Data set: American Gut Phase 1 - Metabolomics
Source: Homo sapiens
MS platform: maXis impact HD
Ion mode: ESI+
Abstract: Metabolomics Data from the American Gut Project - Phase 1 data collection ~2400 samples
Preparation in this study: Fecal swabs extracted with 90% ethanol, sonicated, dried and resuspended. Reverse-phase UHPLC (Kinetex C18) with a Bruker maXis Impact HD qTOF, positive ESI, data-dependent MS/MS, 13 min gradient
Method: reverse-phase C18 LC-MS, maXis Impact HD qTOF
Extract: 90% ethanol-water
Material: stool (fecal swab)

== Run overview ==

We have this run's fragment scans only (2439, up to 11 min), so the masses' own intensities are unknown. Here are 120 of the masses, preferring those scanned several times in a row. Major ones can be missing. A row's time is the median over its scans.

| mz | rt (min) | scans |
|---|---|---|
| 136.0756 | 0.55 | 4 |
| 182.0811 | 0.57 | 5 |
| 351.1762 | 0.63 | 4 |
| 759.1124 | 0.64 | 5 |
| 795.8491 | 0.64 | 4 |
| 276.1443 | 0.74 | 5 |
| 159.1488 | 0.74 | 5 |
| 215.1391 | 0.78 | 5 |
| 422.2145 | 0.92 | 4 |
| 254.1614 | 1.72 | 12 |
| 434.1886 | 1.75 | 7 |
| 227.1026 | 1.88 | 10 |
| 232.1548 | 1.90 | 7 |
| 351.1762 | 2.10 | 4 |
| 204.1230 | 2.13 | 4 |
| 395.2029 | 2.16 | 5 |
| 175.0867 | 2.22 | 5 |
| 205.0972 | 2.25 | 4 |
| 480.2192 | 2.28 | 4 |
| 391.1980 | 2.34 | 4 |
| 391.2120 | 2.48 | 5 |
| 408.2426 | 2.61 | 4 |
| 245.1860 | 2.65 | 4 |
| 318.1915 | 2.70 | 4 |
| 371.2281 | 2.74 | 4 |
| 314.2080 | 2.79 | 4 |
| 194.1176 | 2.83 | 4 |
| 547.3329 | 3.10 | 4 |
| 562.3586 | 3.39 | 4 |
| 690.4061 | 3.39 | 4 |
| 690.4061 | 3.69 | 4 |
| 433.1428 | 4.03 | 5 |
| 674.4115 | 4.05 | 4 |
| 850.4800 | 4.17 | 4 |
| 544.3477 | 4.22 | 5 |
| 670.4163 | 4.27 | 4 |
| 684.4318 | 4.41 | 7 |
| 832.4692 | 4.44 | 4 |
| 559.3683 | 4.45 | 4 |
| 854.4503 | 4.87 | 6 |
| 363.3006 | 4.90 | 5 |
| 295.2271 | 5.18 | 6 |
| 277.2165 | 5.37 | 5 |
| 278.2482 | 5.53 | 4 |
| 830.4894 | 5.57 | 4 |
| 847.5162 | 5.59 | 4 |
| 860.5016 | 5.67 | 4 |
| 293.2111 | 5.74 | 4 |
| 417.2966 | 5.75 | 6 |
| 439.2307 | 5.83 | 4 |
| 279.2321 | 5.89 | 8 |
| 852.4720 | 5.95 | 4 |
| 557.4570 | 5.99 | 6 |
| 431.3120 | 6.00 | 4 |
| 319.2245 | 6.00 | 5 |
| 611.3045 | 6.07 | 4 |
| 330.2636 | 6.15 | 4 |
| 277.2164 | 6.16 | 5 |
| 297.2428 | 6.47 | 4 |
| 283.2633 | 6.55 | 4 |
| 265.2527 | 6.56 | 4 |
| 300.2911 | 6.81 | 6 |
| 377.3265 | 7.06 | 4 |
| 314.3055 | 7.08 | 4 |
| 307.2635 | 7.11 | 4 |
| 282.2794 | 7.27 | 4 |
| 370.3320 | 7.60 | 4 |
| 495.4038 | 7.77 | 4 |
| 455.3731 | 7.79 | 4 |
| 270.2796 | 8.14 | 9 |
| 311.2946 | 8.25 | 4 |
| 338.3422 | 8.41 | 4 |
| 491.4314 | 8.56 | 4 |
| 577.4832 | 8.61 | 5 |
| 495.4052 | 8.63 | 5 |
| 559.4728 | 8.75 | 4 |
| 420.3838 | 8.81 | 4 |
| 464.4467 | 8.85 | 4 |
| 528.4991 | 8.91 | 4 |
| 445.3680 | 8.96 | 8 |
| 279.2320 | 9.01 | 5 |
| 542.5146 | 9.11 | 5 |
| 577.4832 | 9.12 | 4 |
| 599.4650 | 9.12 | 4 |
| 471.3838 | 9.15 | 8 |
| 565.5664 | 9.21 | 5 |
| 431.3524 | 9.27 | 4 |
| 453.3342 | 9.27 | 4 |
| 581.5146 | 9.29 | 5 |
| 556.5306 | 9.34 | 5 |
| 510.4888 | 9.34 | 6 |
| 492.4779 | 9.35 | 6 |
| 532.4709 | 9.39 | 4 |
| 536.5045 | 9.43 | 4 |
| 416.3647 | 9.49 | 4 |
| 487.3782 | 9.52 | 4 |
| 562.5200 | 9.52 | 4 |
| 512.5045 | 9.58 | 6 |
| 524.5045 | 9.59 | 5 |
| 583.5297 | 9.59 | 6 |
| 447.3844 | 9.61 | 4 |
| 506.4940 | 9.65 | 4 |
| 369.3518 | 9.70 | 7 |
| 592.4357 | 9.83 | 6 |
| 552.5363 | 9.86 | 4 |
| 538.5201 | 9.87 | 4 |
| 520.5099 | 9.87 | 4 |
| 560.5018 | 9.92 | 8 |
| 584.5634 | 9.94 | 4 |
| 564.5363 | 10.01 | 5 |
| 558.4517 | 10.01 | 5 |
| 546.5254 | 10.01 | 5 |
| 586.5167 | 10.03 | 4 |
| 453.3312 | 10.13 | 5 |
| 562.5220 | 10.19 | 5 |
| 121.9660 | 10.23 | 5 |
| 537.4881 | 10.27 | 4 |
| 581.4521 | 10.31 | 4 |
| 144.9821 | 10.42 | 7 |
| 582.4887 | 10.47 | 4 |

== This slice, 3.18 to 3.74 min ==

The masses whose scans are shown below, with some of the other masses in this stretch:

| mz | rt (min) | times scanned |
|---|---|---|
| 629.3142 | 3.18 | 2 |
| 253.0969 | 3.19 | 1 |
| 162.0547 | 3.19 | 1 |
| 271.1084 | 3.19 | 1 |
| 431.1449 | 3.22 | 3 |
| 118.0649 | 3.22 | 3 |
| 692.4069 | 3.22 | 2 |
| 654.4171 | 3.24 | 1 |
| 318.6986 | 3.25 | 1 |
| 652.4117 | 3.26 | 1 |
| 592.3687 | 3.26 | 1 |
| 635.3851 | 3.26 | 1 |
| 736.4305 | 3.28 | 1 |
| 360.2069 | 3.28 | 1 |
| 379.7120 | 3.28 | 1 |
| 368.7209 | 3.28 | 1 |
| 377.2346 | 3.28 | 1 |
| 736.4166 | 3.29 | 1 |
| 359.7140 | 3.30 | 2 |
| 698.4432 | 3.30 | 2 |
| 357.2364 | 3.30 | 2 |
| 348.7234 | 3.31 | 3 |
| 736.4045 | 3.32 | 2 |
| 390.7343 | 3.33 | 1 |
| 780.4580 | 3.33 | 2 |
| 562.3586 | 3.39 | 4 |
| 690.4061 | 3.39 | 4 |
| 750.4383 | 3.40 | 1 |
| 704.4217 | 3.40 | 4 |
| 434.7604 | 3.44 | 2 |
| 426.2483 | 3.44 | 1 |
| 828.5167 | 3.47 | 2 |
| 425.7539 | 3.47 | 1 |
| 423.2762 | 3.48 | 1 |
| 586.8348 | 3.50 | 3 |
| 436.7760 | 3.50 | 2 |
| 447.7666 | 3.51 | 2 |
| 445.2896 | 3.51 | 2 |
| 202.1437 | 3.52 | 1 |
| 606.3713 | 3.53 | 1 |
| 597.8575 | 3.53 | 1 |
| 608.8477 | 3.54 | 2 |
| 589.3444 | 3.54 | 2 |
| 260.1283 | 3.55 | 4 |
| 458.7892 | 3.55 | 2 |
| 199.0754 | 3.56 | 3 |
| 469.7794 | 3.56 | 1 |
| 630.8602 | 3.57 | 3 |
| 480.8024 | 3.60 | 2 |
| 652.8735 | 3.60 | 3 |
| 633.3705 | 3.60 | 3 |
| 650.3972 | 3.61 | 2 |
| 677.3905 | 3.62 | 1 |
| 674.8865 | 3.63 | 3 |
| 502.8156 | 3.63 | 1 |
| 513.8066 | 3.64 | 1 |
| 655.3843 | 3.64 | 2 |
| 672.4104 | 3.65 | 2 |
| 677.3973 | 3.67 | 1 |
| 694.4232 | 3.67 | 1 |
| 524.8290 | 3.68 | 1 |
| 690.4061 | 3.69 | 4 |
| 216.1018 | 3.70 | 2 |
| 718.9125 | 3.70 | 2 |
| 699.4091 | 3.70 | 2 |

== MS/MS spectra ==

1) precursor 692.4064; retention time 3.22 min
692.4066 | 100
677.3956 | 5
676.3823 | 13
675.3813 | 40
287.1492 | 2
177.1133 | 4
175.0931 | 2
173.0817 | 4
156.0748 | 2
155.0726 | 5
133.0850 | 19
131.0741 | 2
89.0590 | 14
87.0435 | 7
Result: C30H62NO16+; most likely C30H58O16 as [M+NH4]+. No structure assigned.

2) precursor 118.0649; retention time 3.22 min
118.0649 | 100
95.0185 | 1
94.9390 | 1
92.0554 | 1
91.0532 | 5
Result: Composition C8H8N+; not identified further. May be an in-source fragment.
Peaks: 118.0649: C8H8N+ precursor | 91.0532: C7H7+

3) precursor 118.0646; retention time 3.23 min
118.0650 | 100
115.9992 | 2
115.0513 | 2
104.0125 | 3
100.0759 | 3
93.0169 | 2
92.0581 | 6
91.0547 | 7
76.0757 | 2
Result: Composition C8H8N+; not identified further. May be an in-source fragment.

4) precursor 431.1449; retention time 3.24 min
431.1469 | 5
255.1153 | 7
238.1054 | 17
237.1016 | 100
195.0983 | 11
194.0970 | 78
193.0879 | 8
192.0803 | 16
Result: Tentatively NC(=O)N1c2ccccc2CC(OC2OC(C(=O)O)C(O)C(O)C2O)c2ccccc21 or a related isomer (C21H22N2O8, [M+H]+). Likely class: Benzazepines.
Peaks: 431.1469: C21H23N2O8+ precursor | 255.1153: C20H15+ | 237.1016: C15H13N2O+ | 194.0970: C14H12N+ | 192.0803: C14H10N+

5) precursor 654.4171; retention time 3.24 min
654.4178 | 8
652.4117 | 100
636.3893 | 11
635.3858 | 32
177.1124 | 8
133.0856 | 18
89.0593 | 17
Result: Likely HO-PEG14-OH, OCCOCCOCCOCCOCCOCCOCCOCCOCCOCCOCCOCCOCCOCCO (C28H58O15, [M+NH4]+). The selected precursor is its M+2 isotope peak.

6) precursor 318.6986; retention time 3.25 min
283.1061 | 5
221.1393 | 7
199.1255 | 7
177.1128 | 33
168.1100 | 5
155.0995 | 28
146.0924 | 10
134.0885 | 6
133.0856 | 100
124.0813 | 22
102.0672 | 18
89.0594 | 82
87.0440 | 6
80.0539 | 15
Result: Low-mass fragments fit 89.0594 C4H9O2+, 87.0440 C4H7O2+. Commonly read as 89.0594 (polyethylene glycol unit), though other structures fit. No formula scored well. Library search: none.

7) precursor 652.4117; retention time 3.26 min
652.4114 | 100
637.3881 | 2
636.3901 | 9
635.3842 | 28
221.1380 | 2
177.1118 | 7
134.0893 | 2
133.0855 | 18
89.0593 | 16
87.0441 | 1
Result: Likely HO-PEG14-OH, OCCOCCOCCOCCOCCOCCOCCOCCOCCOCCOCCOCCOCCOCCO (C28H58O15, [M+NH4]+). Likely class: Organooxygen compounds.
Peaks: 652.4114: C28H62NO15+ precursor | 635.3842: C28H59O15+ | 221.1380: C10H21O5+ from *CCOCCOCCOCCOCCO | 177.1118: C8H17O4+ from *CCOCCOCCOCCO | 133.0855: C6H13O3+ from *CCOCCOCCO | 89.0593: C4H9O2+ from *CCOCCO | 87.0441: C4H7O2+
Ranked candidates for C28H58O15 [M+NH4]+: HO-PEG14-OH, OCCOCCOCCOCCOCCOCCOCCOCCOCCOCCOCCOCCOCCOCCO: 0.83 | something else: 0.17

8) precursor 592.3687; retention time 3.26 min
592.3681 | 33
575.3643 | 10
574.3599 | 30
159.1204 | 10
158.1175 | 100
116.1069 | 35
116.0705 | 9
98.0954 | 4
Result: Low-mass fragments fit 158.1175 C8H16NO2+, 116.1069 C6H14NO+, 116.0705 C5H10NO2+. No formula scored well. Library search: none.

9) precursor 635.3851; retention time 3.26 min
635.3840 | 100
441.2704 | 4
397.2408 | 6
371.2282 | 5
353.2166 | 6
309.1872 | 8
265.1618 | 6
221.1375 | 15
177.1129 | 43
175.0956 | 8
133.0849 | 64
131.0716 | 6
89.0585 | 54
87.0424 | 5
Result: Comes out with scan 7, and together they fit one molecule, C28H58O15, as [M+NH4]+ there and [M+H]+ here. Likely HO-PEG14-OH, OCCOCCOCCOCCOCCOCCOCCOCCOCCOCCOCCOCCOCCOCCO (C28H58O15, [M+H]+). Likely class: Organooxygen compounds. A better scan would help confirm this.
Peaks: 635.3840: C28H59O15+ precursor | 397.2408: C18H37O9+ from *CCOCCOCCOCCOCCOCCOCCOCCOCCO | 371.2282: C16H35O9+ from *OCCOCCOCCOCCOCCOCCOCCOCCO | 353.2166: C16H33O8+ from *CCOCCOCCOCCOCCOCCOCCOCCO | 221.1375: C10H21O5+ from *CCOCCOCCOCCOCCO | 175.0956: C8H15O4+ | 133.0849: C6H13O3+ from *CCOCCOCCO | 89.0585: C4H9O2+ from *CCOCCO
Ranked candidates for C28H58O15 [M+H]+: HO-PEG14-OH, OCCOCCOCCOCCOCCOCCOCCOCCOCCOCCOCCOCCOCCOCCO: 0.78 | something else: 0.22

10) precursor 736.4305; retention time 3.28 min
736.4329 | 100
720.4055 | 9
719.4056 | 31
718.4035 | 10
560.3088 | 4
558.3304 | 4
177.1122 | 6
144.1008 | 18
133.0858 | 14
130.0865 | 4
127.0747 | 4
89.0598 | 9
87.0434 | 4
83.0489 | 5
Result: Low-mass fragments fit 133.0858 C6H13O3+, 130.0865 C6H12NO2+, 89.0598 C4H9O2+, 87.0434 C4H7O2+, 83.0489 C5H7O+. Commonly read as 133.0858 (polyethylene glycol unit), 89.0598 (polyethylene glycol unit), though other structures fit. No formula scored well. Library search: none.

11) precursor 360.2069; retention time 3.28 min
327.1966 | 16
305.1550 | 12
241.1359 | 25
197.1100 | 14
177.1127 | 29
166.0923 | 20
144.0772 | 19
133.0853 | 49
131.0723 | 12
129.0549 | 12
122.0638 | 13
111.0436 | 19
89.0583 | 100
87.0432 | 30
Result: Low-mass fragments fit 129.0549 C6H9O3+, 111.0436 C6H7O2+. No formula scored well. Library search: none.

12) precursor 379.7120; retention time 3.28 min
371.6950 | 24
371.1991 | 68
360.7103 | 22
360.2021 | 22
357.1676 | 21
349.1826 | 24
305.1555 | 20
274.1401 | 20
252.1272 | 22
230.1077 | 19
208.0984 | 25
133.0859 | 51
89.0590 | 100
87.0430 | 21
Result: Low-mass fragments fit 133.0859 C6H13O3+, 89.0590 C4H9O2+. Commonly read as 133.0859 (polyethylene glycol unit), 89.0590 (polyethylene glycol unit), though other structures fit. No formula scored well. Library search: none.

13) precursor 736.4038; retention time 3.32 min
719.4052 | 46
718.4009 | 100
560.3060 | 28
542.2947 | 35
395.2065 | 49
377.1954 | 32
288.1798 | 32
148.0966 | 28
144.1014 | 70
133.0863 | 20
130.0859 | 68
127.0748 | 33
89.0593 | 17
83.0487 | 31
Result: Low-mass fragments fit 148.0966 C6H14NO3+, 144.1014 C7H14NO2+, 130.0859 C6H12NO2+, 127.0748 C7H11O2+, 89.0593 C4H9O2+, 83.0487 C5H7O+. Commonly read as 89.0593 (polyethylene glycol unit), though other structures fit. No formula scored well. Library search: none.

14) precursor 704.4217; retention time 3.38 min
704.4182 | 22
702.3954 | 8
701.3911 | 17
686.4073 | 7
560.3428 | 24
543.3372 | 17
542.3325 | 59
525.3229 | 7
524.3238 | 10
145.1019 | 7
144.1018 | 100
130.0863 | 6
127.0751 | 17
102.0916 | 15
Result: C35H62NO13+; most likely C35H61NO13 as [M+H]+. No structure assigned.
Peaks: 704.4182: C35H62NO13+ precursor | 686.4073: C35H60NO12+ | 560.3428: C28H50NO10+ | 542.3325: C28H48NO9+ | 144.1018: C7H14NO2+ | 130.0863: C6H12NO2+ | 127.0751: C7H11O2+ | 102.0916: C5H12NO+

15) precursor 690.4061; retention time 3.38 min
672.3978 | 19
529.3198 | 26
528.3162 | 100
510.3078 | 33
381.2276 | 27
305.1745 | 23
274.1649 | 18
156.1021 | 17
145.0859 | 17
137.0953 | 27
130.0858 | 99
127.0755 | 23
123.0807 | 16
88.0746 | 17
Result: C34H60NO13+; most likely C34H59NO13 as [M+H]+. No structure assigned.
Peaks: 528.3162: C27H46NO9+ | 381.2276: C21H33O6+ | 305.1745: C18H25O4+ | 274.1649: C13H24NO5+ | 156.1021: C8H14NO2+ | 145.0859: C7H13O3+ | 137.0953: C9H13O+ | 130.0858: C6H12NO2+ | 127.0755: C7H11O2+ | 123.0807: C8H11O+ | 88.0746: C4H10NO+

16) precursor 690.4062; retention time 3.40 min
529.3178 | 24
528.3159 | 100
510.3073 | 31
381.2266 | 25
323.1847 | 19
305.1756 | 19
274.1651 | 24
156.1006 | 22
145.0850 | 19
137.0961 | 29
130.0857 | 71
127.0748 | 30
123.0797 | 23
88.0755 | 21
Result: C34H60NO13+; most likely C34H59NO13 as [M+H]+. No structure assigned.
Peaks: 528.3159: C27H46NO9+ | 381.2266: C21H33O6+ | 323.1847: C18H27O5+ | 305.1756: C21H23NO+• | 274.1651: C13H24NO5+ | 156.1006: C8H14NO2+ | 145.0850: C7H13O3+ | 137.0961: C9H13O+ | 130.0857: C6H12NO2+ | 127.0748: C7H11O2+ | 123.0797: C8H11O+ | 88.0755: C4H10NO+

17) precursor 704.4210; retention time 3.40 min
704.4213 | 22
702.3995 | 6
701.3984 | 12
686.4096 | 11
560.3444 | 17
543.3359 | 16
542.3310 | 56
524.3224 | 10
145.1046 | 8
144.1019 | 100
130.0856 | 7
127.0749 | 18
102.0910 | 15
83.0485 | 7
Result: C35H62NO13+; most likely C35H61NO13 as [M+H]+. No structure assigned.
Peaks: 704.4213: C35H62NO13+ precursor | 686.4096: C35H60NO12+ | 542.3310: C28H48NO9+ | 524.3224: C28H46NO8+ | 144.1019: C7H14NO2+ | 130.0856: C6H12NO2+ | 127.0749: C7H11O2+ | 102.0910: C5H12NO+ | 83.0485: C5H7O+

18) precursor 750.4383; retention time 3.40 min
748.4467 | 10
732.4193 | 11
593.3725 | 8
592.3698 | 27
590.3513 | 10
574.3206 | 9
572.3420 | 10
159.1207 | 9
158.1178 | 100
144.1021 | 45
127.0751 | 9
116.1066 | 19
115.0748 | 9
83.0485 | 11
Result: Low-mass fragments fit 158.1178 C8H16NO2+, 144.1021 C7H14NO2+, 127.0751 C7H11O2+, 116.1066 C6H14NO+. No formula scored well. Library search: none.

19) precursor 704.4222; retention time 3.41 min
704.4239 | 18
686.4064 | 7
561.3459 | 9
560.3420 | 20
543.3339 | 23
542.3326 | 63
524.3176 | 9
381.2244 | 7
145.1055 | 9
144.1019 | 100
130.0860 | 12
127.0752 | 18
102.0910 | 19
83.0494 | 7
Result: C35H62NO13+; most likely C35H61NO13 as [M+H]+. No structure assigned.
Peaks: 704.4239: C35H62NO13+ precursor | 560.3420: C28H50NO10+ | 542.3326: C28H48NO9+ | 144.1019: C7H14NO2+ | 130.0860: C6H12NO2+ | 127.0752: C7H11O2+ | 102.0910: C5H12NO+ | 83.0494: C5H7O+

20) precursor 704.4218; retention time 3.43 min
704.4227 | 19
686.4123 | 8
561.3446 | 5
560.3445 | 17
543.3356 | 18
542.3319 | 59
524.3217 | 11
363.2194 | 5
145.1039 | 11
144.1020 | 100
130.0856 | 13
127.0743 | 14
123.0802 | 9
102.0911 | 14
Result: C35H62NO13+; most likely C35H61NO13 as [M+H]+. No structure assigned.
Peaks: 704.4227: C35H62NO13+ precursor | 686.4123: C35H60NO12+ | 561.3446: C25H53O13+ | 542.3319: C28H48NO9+ | 524.3217: C28H46NO8+ | 144.1020: C7H14NO2+ | 130.0856: C6H12NO2+ | 127.0743: C7H11O2+ | 123.0802: C8H11O+ | 102.0911: C5H12NO+

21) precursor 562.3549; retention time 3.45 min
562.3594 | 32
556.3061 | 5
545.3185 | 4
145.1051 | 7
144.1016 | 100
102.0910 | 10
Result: Low-mass fragments fit 144.1016 C7H14NO2+, 102.0910 C5H12NO+. No formula scored well. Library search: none.

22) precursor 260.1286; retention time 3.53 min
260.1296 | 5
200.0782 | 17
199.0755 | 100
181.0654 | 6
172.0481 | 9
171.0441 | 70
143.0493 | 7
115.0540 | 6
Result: Composition C15H18NO3+; not identified further. Likely class: Naphthalenes.
Peaks: 260.1296: C15H18NO3+ precursor | 199.0755: C13H11O2+ | 171.0441: C11H7O2+ | 143.0493: C10H7O+ | 115.0540: C9H7+

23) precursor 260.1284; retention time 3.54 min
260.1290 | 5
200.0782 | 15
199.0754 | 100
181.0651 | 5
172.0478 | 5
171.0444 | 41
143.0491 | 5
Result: Composition C15H18NO3+; not identified further. Likely class: Naphthalenes.
Peaks: 260.1290: C15H18NO3+ precursor | 199.0754: C13H11O2+ | 181.0651: C13H9O+ | 171.0444: C11H7O2+ | 143.0491: C10H7O+

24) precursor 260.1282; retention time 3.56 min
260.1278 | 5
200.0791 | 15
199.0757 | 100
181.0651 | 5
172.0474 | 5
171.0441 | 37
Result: Composition C15H18NO3+; not identified further. Likely class: Naphthalenes.
Peaks: 260.1278: C15H18NO3+ precursor | 199.0757: C13H11O2+ | 181.0651: C13H9O+ | 171.0441: C11H7O2+

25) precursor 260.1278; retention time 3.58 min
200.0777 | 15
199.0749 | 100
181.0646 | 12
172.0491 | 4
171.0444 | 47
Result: Composition C15H18NO3+; not identified further. Likely class: Naphthalenes.
Peaks: 199.0749: C13H11O2+ | 181.0646: C13H9O+ | 171.0444: C11H7O2+

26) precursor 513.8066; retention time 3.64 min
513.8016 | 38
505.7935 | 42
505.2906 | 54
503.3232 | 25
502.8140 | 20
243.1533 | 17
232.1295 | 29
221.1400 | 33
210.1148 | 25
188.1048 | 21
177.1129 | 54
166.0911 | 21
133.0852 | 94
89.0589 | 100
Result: No formula scored well. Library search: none.

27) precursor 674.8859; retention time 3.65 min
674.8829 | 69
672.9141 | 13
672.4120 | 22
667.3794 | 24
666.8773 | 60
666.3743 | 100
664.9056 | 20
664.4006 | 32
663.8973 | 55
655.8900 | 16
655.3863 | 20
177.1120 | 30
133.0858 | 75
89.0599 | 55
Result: Low-mass fragments fit 133.0858 C6H13O3+, 89.0599 C4H9O2+. Commonly read as 133.0858 (polyethylene glycol unit), 89.0599 (polyethylene glycol unit), though other structures fit. No formula scored well. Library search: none.

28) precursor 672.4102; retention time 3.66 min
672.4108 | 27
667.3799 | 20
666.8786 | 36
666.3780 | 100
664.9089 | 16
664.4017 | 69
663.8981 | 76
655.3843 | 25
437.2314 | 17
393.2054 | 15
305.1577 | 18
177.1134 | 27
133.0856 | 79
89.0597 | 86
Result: Low-mass fragments fit 133.0856 C6H13O3+, 89.0597 C4H9O2+. Commonly read as 133.0856 (polyethylene glycol unit), 89.0597 (polyethylene glycol unit), though other structures fit. No formula scored well. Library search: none.

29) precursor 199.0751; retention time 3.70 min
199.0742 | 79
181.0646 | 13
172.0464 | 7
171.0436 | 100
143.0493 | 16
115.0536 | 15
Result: Composition C13H11O2+; not identified further.
Peaks: 199.0742: C13H11O2+ precursor | 181.0646: C13H9O+ | 171.0436: C11H7O2+ | 143.0493: C10H7O+ | 115.0536: C9H7+
Ranked candidates for C13H12O3 [M+H-H2O]+: 2-ethoxynaphthalene-1-carboxylic acid, CCOc1ccc2ccccc2c1C(=O)O: 0.43 | 1-ethoxynaphthalene-2-carboxylic acid, CCOc1c(C(=O)O)ccc2ccccc12: 0.05 | something else: 0.52

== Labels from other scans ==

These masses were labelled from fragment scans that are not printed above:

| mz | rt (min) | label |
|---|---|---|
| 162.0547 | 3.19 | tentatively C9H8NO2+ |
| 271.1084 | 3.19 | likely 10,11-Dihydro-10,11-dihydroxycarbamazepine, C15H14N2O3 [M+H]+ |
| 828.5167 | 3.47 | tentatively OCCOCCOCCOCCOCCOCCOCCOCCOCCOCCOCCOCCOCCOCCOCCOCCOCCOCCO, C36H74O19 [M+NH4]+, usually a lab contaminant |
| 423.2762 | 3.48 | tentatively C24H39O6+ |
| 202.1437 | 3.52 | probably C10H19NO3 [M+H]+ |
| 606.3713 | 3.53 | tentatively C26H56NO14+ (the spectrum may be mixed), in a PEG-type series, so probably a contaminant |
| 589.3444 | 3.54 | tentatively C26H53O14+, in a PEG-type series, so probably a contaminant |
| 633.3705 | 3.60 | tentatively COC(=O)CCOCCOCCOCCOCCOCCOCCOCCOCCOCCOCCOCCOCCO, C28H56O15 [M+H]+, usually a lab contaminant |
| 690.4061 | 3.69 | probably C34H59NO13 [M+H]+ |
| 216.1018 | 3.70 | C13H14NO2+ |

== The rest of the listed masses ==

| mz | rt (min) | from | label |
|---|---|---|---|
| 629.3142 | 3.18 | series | likely a PEG-type polymer or detergent, in a series with steps of C2H4O |
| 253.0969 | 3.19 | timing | probably [M+H-H2O]+ of the molecule that gives 271.1084 (likely 10,11-Dihydro-10,11-dihydroxycarbamazepine) |
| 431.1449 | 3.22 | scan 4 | tentatively NC(=O)N1c2ccccc2CC(OC2OC(C(=O)O)C(O)C(O)C2O)c2ccccc21 or an isomer, C21H22N2O8 [M+H]+ |
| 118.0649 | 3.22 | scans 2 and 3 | probably C8H8N+ |
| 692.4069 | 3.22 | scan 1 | probably C30H58O16 [M+NH4]+ |
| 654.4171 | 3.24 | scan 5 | perhaps an isotope peak of C28H62NO15+ |
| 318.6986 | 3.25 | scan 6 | unassigned |
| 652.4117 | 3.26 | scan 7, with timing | probably [M+NH4]+ of the molecule that gives 635.3851 (likely HO-PEG14-OH), usually a lab contaminant |
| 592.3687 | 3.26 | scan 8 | unassigned |
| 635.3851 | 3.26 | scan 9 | likely HO-PEG14-OH, C28H58O15 [M+H]+, usually a lab contaminant |
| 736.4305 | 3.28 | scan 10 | unassigned |
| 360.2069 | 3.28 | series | likely a PEG-type polymer or detergent, in a series with steps of C2H4O |
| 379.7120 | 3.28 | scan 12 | unassigned |
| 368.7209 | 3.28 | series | likely a PEG-type polymer or detergent, in a series with steps of C2H4O |
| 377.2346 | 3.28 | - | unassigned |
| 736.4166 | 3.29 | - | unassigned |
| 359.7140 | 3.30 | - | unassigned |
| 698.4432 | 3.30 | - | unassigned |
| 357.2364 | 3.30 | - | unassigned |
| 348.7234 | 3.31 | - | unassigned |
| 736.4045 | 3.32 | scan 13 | unassigned |
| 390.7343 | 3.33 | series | likely a PEG-type polymer or detergent, in a series with steps of C2H4O |
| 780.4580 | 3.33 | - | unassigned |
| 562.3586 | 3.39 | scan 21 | unassigned |
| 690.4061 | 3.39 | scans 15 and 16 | probably C34H59NO13 [M+H]+ |
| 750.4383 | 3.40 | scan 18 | unassigned |
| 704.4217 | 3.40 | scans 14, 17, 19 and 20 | probably C35H61NO13 [M+H]+ |
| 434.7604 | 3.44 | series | likely a PEG-type polymer or detergent, in a series with steps of C2H4O |
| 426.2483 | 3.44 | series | likely a PEG-type polymer or detergent, in a series with steps of C2H4O |
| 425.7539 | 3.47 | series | likely a PEG-type polymer or detergent, in a series with steps of C2H4O |
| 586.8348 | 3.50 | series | likely a PEG-type polymer or detergent, in a series with steps of C2H4O |
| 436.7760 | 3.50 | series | likely a PEG-type polymer or detergent, in a series with steps of C2H4O |
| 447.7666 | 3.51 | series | likely a PEG-type polymer or detergent, in a series with steps of C2H4O |
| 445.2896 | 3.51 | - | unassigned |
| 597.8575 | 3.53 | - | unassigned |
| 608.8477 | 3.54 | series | likely a PEG-type polymer or detergent, in a series with steps of C2H4O |
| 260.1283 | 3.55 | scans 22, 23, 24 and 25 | C15H18NO3+ |
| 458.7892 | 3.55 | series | likely a PEG-type polymer or detergent, in a series with steps of C2H4O |
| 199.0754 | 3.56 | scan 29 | C13H11O2+ |
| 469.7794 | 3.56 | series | likely a PEG-type polymer or detergent, in a series with steps of C2H4O |
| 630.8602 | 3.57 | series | likely a PEG-type polymer or detergent, in a series with steps of C2H4O |
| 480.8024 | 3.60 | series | likely a PEG-type polymer or detergent, in a series with steps of C2H4O |
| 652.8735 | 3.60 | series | likely a PEG-type polymer or detergent, in a series with steps of C2H4O |
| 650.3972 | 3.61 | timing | probably [M+NH4]+ of the molecule that gives 633.3705 (C28H56O15), usually a lab contaminant |
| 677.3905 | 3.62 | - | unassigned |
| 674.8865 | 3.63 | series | likely a PEG-type polymer or detergent, in a series with steps of C2H4O |
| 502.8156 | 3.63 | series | likely a PEG-type polymer or detergent, in a series with steps of C2H4O |
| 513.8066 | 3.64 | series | likely a PEG-type polymer or detergent, in a series with steps of C2H4O |
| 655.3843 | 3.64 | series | likely a PEG-type polymer or detergent, in a series with steps of C2H4O |
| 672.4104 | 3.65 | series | likely a PEG-type polymer or detergent, in a series with steps of C2H4O |
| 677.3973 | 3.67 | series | likely a PEG-type polymer or detergent, in a series with steps of C2H4O |
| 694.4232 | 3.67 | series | likely a PEG-type polymer or detergent, in a series with steps of C2H4O |
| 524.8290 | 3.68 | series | likely a PEG-type polymer or detergent, in a series with steps of C2H4O |
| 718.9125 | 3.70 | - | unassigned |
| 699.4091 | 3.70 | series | likely a PEG-type polymer or detergent, in a series with steps of C2H4O |

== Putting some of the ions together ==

- At 3.19 min, 2 masses probably come from one molecule, likely 10,11-Dihydro-10,11-dihydroxycarbamazepine (C15H14N2O3): 271.1084 [M+H]+ and 253.0969 [M+H-H2O]+.
- At 3.26 min, 2 masses probably come from one molecule, likely HO-PEG14-OH (C28H58O15), usually a lab contaminant: 635.3851 [M+H]+ and 652.4117 [M+NH4]+.
- At 3.60 min, 2 masses probably come from one molecule, tentatively COC(=O)CCOCCOCCOCCOCCOCCOCCOCCOCCOCCOCCOCCOCCO (C28H56O15), usually a lab contaminant: 633.3705 [M+H]+ and 650.3972 [M+NH4]+.